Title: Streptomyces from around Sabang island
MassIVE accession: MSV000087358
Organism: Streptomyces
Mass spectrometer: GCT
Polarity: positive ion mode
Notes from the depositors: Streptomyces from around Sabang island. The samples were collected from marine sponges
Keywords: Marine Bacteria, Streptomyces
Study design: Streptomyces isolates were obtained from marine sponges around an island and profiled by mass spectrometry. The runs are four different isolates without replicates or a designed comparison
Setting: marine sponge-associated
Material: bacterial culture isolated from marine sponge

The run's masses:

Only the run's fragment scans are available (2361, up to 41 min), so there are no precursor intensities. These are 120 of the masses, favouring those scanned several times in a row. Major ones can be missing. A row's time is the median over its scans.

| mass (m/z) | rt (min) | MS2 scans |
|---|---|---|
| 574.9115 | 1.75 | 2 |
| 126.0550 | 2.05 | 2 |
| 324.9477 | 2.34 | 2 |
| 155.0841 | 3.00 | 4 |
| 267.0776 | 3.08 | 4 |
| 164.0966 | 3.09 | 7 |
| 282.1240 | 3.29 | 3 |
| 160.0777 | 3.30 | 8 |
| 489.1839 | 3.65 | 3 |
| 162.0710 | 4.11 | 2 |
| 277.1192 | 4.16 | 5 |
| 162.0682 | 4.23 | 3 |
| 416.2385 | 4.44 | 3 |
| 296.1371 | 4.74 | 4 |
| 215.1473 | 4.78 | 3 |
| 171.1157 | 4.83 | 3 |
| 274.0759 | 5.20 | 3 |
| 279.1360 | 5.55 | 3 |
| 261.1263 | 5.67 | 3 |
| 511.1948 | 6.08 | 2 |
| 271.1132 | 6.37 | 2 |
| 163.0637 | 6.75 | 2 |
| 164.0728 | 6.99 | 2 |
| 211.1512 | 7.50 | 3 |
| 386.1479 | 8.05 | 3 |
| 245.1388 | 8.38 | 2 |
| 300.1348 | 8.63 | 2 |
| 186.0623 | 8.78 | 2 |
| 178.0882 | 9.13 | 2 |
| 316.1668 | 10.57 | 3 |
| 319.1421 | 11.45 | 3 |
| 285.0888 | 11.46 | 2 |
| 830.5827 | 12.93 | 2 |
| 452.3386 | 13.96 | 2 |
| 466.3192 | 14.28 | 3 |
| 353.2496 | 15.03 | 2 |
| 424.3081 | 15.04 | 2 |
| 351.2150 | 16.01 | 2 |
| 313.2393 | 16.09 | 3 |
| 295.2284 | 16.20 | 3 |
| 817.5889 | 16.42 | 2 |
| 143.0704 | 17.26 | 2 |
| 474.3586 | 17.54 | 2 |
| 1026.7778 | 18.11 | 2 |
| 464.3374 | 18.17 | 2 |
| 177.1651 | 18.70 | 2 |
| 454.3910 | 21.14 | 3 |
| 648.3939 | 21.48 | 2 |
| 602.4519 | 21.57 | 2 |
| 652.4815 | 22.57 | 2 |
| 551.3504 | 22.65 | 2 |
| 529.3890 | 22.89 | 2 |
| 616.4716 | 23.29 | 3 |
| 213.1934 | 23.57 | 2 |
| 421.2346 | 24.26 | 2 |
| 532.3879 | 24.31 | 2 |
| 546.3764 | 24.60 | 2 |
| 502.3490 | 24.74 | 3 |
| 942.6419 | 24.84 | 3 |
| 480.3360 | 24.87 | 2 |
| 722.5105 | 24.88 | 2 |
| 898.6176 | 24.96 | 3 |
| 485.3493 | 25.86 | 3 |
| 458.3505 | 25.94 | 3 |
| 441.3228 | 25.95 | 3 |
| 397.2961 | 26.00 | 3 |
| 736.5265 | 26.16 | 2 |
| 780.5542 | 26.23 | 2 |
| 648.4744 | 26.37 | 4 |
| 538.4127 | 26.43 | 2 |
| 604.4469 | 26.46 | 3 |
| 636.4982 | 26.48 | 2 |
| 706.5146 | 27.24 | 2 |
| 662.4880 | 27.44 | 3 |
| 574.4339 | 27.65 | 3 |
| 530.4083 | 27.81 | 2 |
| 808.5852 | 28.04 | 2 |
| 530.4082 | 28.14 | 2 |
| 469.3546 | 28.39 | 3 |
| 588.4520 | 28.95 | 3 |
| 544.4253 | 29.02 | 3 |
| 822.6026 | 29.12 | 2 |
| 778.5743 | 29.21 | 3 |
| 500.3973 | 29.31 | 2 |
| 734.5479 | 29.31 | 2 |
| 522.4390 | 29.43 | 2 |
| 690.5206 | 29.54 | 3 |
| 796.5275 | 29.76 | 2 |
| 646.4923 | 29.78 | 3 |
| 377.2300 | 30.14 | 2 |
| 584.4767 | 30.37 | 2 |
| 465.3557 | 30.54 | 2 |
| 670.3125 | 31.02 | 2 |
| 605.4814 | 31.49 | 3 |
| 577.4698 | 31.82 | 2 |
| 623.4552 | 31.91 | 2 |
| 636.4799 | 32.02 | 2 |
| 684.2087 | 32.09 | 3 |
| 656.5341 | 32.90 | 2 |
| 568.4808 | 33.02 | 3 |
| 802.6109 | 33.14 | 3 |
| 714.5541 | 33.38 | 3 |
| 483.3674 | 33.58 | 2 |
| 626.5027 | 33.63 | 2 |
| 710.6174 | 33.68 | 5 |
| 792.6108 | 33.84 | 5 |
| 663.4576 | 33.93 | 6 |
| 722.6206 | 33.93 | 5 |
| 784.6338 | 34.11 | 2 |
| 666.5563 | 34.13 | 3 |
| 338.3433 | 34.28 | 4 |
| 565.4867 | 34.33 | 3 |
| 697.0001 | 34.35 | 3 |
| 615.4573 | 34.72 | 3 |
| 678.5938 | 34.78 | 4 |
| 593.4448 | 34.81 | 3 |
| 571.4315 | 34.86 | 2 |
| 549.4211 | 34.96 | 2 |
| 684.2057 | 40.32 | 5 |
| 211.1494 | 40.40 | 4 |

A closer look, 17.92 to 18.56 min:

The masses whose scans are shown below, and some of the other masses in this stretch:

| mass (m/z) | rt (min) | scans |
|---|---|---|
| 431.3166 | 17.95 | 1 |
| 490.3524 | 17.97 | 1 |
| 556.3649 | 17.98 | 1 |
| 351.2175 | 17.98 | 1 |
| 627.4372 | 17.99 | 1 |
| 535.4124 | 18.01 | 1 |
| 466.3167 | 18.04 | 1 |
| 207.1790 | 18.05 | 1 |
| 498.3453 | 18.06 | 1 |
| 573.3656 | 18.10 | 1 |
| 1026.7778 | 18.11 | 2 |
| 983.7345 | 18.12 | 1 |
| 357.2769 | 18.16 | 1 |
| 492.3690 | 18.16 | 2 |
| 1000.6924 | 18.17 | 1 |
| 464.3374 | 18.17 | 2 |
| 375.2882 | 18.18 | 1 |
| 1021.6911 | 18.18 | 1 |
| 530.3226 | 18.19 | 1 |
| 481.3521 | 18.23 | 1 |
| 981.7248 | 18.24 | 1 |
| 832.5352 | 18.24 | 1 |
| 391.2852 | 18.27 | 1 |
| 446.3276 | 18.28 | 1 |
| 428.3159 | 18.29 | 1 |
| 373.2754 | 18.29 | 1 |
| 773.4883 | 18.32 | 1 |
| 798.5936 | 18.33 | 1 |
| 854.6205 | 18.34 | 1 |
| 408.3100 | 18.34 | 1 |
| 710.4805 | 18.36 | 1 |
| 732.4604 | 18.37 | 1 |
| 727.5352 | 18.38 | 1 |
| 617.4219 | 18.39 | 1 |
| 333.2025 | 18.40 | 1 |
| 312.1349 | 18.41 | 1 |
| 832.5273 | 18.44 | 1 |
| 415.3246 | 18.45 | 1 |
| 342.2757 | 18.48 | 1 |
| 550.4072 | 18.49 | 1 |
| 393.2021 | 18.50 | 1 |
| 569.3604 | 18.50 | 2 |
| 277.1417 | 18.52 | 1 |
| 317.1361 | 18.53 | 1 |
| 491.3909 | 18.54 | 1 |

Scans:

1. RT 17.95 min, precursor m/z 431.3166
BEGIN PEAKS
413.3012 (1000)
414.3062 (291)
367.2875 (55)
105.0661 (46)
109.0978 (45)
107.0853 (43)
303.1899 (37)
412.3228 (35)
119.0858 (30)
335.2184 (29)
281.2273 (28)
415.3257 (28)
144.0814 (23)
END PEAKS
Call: Tentative composition C27H43O4+.

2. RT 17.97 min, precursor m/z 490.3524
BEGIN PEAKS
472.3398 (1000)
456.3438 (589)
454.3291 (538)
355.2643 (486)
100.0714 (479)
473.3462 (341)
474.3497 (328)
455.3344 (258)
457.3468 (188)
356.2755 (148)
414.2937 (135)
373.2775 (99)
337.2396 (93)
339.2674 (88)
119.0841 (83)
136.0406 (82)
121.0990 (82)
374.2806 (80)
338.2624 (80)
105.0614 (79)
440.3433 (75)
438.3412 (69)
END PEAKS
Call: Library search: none. No formula scored well. Mass differences fit H2O to 472.3398, 2 H2O to 454.3291.

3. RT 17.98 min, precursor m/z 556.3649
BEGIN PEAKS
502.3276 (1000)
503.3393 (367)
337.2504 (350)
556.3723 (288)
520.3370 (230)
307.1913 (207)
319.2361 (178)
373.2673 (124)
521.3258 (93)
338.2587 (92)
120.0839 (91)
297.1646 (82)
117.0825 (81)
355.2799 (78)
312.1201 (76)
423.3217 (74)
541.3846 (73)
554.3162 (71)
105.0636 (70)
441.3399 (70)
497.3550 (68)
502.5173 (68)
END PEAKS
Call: Composition C33H50NO6+; not identified further. Confidence 0.98. Class: Steroids and steroid derivatives.
Candidates for C33H49NO6 [M+H]+, with the chance of each:
- Phe-CA, CC(CCC(=O)NC(Cc1ccccc1)C(=O)O)C1CCC2C3C(O)CC4CC(O)CCC4(C)C3CC(O)C12C: 0.14
- CCOC(=O)c1cccc(NC(=O)CCC(C)C2CCC3C4C(O)CC5CC(O)CCC5(C)C4CC(O)C23C)c1: 0.05
- something else: 0.81
Peak assignments:
- 521.3258 C33H45O5+ (loss of H2O + NH3)
- 503.3393 C30H47O6+ (loss of C3H3N)
- 502.3276 C30H46O6+•
- 307.1913 C18H27O4+
- 297.1646 C23H21+

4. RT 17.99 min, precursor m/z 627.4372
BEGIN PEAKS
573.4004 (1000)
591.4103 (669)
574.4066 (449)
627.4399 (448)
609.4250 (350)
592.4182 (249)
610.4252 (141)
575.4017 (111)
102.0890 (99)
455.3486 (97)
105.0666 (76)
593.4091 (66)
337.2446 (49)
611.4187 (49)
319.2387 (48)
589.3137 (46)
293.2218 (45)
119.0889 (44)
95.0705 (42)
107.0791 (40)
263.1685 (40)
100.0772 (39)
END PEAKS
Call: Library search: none. Tentative formulas, best first: C32H59N4O8+ 0.12. Mass differences fit H2O to 609.4250.

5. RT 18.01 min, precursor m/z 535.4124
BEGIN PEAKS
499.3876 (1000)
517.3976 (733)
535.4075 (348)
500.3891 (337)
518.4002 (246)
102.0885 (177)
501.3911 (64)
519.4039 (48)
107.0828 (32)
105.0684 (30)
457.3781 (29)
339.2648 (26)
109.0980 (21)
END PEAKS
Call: Likely formula C31H54N2O5 ([M+H]+, ion C31H55N2O5+). Confidence 0.93. Class: Steroids and steroid derivatives.
Candidates for C31H54N2O5 [M+H]+, with the chance of each:
- CC(=O)N(O)CCCCCNC(=O)CCC(C)C1CCC2C3C(O)CC4CC(O)CCC4(C)C3CCC12C (in silico): 0.06
- CC(=O)N(O)CCCCCNC(=O)CCC(C)C1CCC2C3CCC4CC(O)CCC4(C)C3CC(O)C12C (in silico): 0.05
- something else: 0.89
Peak assignments:
- 535.4075 precursor
- 517.3976 C31H53N2O4+ (loss of H2O)
- 499.3876 C31H51N2O3+ (loss of 2 H2O)

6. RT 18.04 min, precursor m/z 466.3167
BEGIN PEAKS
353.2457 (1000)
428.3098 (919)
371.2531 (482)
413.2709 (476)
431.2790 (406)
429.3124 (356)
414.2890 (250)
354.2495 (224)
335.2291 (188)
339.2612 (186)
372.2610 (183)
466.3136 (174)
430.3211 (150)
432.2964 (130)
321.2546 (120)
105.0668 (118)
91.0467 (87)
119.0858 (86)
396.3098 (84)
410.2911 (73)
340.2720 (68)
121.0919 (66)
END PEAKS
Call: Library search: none. No formula scored well. Mass differences fit H2O + NH3 to 431.2790. By mass alone: 119.0858 C9H11+.

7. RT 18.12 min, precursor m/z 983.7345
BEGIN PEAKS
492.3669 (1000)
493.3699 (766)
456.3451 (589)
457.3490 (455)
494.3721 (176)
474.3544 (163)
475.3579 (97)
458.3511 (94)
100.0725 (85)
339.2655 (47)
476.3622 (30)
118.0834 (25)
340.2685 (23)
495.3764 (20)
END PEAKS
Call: Composition C58H99N2O10+; not identified further. Confidence 0.97. Class: Steroids and steroid derivatives.
Peak assignments:
- 493.3699 C33H49O3+
- 457.3490 C33H45O+
- 339.2655 C19H35N2O3+

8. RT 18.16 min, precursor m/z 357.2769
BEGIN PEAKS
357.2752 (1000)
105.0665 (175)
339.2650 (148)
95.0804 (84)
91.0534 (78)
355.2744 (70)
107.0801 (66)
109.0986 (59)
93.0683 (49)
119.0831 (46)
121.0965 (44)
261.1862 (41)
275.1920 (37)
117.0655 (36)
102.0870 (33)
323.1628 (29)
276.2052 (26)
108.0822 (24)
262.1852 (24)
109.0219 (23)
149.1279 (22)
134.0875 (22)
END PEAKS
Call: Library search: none. No formula scored well. Mass differences fit H2O to 339.2650. By mass alone: 149.1279 C6H17N2O2+, 121.0965 C4H13N2O2+, 117.0655 C4H9N2O2+.

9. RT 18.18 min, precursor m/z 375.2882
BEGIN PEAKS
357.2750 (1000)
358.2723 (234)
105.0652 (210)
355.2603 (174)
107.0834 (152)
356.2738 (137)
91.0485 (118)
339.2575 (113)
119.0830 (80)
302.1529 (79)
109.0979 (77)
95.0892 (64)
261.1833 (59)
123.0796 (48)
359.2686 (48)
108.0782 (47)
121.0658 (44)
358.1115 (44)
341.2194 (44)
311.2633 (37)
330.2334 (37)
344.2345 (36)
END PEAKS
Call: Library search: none. Tentative formulas, best first: C19H39N2O5+ 0.56. Top candidate: [M+H]+ of C19H38N2O5. Assuming C19H39N2O5+: fragment formulas: 357.2750 C19H37N2O4+, 261.1833 C12H25N2O4+, 123.0796 C8H11O+, 121.0658 C8H9O+, 119.0830 C4H11N2O2+, 105.0652 C3H9N2O2+. Mass differences fit H2O to 357.2750.

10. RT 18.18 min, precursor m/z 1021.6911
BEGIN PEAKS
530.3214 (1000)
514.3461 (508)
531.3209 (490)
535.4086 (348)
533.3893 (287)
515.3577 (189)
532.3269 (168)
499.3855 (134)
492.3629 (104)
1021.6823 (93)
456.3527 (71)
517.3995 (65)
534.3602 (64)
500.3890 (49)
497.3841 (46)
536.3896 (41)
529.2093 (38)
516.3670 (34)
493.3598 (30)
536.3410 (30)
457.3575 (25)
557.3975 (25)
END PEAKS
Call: Tentative composition C58H98KN2O10+. Another ion of the same compound would help confirm this. Much of the strong signal is not assigned to this ion.

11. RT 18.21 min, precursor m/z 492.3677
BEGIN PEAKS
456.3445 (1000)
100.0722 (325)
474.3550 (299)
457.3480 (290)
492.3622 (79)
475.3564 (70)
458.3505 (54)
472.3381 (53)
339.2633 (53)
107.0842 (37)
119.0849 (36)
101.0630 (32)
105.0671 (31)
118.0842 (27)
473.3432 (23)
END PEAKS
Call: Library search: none. No formula scored well. Mass differences fit H2O to 474.3550, 2 H2O to 456.3445.

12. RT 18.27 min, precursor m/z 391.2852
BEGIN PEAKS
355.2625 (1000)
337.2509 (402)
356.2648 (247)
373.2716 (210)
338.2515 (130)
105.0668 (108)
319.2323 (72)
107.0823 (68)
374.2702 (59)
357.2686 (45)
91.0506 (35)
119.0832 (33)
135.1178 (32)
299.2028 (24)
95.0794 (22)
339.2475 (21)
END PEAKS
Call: Tentative composition C24H39O4+. Another ion of the same compound would help confirm this.

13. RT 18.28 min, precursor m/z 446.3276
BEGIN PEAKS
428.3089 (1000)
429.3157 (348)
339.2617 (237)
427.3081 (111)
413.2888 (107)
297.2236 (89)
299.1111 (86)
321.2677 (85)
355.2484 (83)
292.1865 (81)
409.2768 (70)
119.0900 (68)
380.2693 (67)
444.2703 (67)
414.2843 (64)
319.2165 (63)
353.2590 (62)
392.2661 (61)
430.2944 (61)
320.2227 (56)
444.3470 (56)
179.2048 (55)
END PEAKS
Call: Tentative composition C27H44NO4+. Much of the strong signal is not assigned to this ion.

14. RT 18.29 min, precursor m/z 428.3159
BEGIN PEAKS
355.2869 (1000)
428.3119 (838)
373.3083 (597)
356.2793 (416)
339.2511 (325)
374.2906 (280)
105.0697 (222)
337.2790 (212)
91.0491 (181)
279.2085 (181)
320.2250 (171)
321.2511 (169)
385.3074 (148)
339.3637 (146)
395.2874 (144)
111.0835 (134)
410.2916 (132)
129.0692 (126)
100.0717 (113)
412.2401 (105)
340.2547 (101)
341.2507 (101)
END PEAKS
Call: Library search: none. No formula scored well. Mass differences fit HNCO to 385.3074. By mass alone: 105.0697 C8H9+.

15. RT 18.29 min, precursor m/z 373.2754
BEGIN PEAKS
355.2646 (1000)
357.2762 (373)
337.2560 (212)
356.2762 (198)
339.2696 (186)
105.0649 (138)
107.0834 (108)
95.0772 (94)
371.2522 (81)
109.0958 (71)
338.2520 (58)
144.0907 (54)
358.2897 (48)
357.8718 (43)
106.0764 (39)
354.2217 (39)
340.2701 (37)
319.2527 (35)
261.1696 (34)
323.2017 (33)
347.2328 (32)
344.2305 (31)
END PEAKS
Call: Likely formula C24H36O3 ([M+H]+, ion C24H37O3+). Confidence 0.84.
Peak assignments:
- 355.2646 C24H35O2+ (loss of H2O)
- 337.2560 C24H33O+ (loss of 2 H2O)

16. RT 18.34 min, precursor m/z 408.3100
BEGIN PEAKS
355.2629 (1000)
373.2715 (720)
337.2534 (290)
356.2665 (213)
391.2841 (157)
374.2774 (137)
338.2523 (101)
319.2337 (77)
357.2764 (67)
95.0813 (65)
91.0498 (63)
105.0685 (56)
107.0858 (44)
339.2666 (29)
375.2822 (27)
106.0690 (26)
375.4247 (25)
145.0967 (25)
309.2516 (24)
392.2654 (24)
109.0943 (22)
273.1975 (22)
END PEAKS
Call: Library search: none. Tentative formulas, best first: C22H43NNaO4+ 0.11. Mass differences fit NH3 to 391.2841, H2O + NH3 to 373.2715.

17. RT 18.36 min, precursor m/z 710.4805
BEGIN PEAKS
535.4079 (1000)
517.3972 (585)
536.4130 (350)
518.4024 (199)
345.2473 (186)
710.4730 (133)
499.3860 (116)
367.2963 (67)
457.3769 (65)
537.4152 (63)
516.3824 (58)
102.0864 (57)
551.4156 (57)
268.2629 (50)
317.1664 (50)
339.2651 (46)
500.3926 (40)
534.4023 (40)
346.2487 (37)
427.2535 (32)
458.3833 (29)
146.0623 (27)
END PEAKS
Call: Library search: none. Tentative formulas, best first: C39H69NO8P+ 0.36.

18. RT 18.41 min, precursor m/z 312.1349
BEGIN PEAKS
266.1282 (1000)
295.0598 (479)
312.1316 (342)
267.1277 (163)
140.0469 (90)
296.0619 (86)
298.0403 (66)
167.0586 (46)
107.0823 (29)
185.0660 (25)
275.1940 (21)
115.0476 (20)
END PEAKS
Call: Likely formula C17H17N3O3 ([M+H]+, ion C17H18N3O3+). Confidence 0.98.
Candidates for C17H17N3O3 [M+H]+, with the chance of each:
- CC(C)C(NC(=O)c1cc2c(cn1)[nH]c1ccccc12)C(=O)O: 0.46
- something else: 0.54
Peak assignments:
- 312.1316 precursor
- 266.1282 C16H16N3O+ (loss of CH2O2)

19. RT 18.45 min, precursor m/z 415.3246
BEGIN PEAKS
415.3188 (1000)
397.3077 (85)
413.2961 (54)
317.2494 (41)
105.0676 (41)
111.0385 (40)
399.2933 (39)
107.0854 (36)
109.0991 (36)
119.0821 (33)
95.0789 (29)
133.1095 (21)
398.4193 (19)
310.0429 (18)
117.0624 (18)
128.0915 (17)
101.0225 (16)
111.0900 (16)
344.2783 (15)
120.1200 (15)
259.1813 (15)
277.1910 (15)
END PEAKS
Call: Tentative composition C27H43O3+.

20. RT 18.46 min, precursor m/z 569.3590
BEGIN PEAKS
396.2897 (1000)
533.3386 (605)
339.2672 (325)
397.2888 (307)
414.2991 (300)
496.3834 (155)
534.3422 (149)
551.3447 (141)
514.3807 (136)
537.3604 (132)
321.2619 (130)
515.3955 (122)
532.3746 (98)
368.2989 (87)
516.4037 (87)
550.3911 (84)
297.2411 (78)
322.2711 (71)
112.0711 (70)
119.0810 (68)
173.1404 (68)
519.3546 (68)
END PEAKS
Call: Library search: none. No formula scored well. Mass differences fit H2O to 551.3447, 2 H2O to 533.3386. By mass alone: 119.0810 C4H11N2O2+.

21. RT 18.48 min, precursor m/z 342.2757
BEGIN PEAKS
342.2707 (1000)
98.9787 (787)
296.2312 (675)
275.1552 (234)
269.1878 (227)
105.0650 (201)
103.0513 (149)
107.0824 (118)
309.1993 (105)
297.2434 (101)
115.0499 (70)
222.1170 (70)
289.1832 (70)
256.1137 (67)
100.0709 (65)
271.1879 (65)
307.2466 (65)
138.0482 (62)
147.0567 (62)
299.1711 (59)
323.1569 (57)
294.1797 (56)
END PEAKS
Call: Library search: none. No formula scored well. Mass differences fit C2H6O to 296.2312. By mass alone: 115.0499 C4H7N2O2+, 105.0650 C3H9N2O2+.

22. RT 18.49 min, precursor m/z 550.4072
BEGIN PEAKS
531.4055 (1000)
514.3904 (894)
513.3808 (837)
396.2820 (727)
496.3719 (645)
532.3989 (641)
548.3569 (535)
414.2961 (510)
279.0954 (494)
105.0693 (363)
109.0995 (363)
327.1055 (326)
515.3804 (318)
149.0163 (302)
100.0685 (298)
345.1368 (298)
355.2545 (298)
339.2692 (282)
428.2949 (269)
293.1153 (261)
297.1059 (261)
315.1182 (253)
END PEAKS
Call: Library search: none. No formula scored well. Mass differences fit 3 H2O to 496.3719.

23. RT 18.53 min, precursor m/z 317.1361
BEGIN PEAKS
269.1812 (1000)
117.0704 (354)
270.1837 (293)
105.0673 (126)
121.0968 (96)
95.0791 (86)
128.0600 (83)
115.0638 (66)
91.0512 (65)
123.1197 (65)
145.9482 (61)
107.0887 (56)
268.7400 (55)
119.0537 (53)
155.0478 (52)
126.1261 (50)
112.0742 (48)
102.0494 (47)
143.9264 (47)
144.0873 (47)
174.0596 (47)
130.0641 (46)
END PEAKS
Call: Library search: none. No formula scored well. By mass alone: 121.0968 C4H13N2O2+, 117.0704 C9H9+.

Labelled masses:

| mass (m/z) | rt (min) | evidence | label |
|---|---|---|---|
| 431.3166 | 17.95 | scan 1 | tentatively C27H43O4+ |
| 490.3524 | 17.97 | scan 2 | no label |
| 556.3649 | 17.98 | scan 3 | C33H50NO6+ |
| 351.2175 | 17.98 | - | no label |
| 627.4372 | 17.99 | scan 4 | no label |
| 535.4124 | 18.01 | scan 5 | probably C31H54N2O5 [M+H]+ |
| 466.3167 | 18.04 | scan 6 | no label |
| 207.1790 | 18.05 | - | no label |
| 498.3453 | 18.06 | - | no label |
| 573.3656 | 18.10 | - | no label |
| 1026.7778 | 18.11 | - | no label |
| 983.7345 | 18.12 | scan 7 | C58H99N2O10+ |
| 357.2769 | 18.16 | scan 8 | no label |
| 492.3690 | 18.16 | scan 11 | no label |
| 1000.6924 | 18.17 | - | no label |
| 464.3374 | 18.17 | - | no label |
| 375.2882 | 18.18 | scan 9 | no label |
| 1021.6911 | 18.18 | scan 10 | tentatively C58H98KN2O10+ (the spectrum may be mixed) |
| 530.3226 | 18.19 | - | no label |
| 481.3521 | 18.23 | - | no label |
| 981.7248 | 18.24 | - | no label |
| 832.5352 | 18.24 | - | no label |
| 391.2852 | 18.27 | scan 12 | tentatively C24H39O4+ |
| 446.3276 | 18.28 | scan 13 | tentatively C27H44NO4+ (the spectrum may be mixed) |
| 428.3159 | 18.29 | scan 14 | no label |
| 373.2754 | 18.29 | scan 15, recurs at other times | probably C24H36O3 [M+H]+ (perhaps background, or a peak's tail) |
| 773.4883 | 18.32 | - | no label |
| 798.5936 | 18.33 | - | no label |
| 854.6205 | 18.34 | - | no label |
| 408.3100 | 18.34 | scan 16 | no label |
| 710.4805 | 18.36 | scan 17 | no label |
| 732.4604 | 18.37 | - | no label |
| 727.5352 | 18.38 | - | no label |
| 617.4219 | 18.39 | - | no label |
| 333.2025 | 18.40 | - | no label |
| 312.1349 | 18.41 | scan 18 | probably C17H17N3O3 [M+H]+ |
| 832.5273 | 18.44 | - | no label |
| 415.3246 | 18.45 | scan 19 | tentatively C27H43O3+ |
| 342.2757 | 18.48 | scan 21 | no label |
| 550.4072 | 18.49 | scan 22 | no label |
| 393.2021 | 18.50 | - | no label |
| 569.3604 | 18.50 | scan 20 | no label |
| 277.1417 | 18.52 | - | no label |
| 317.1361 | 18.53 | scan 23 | no label |
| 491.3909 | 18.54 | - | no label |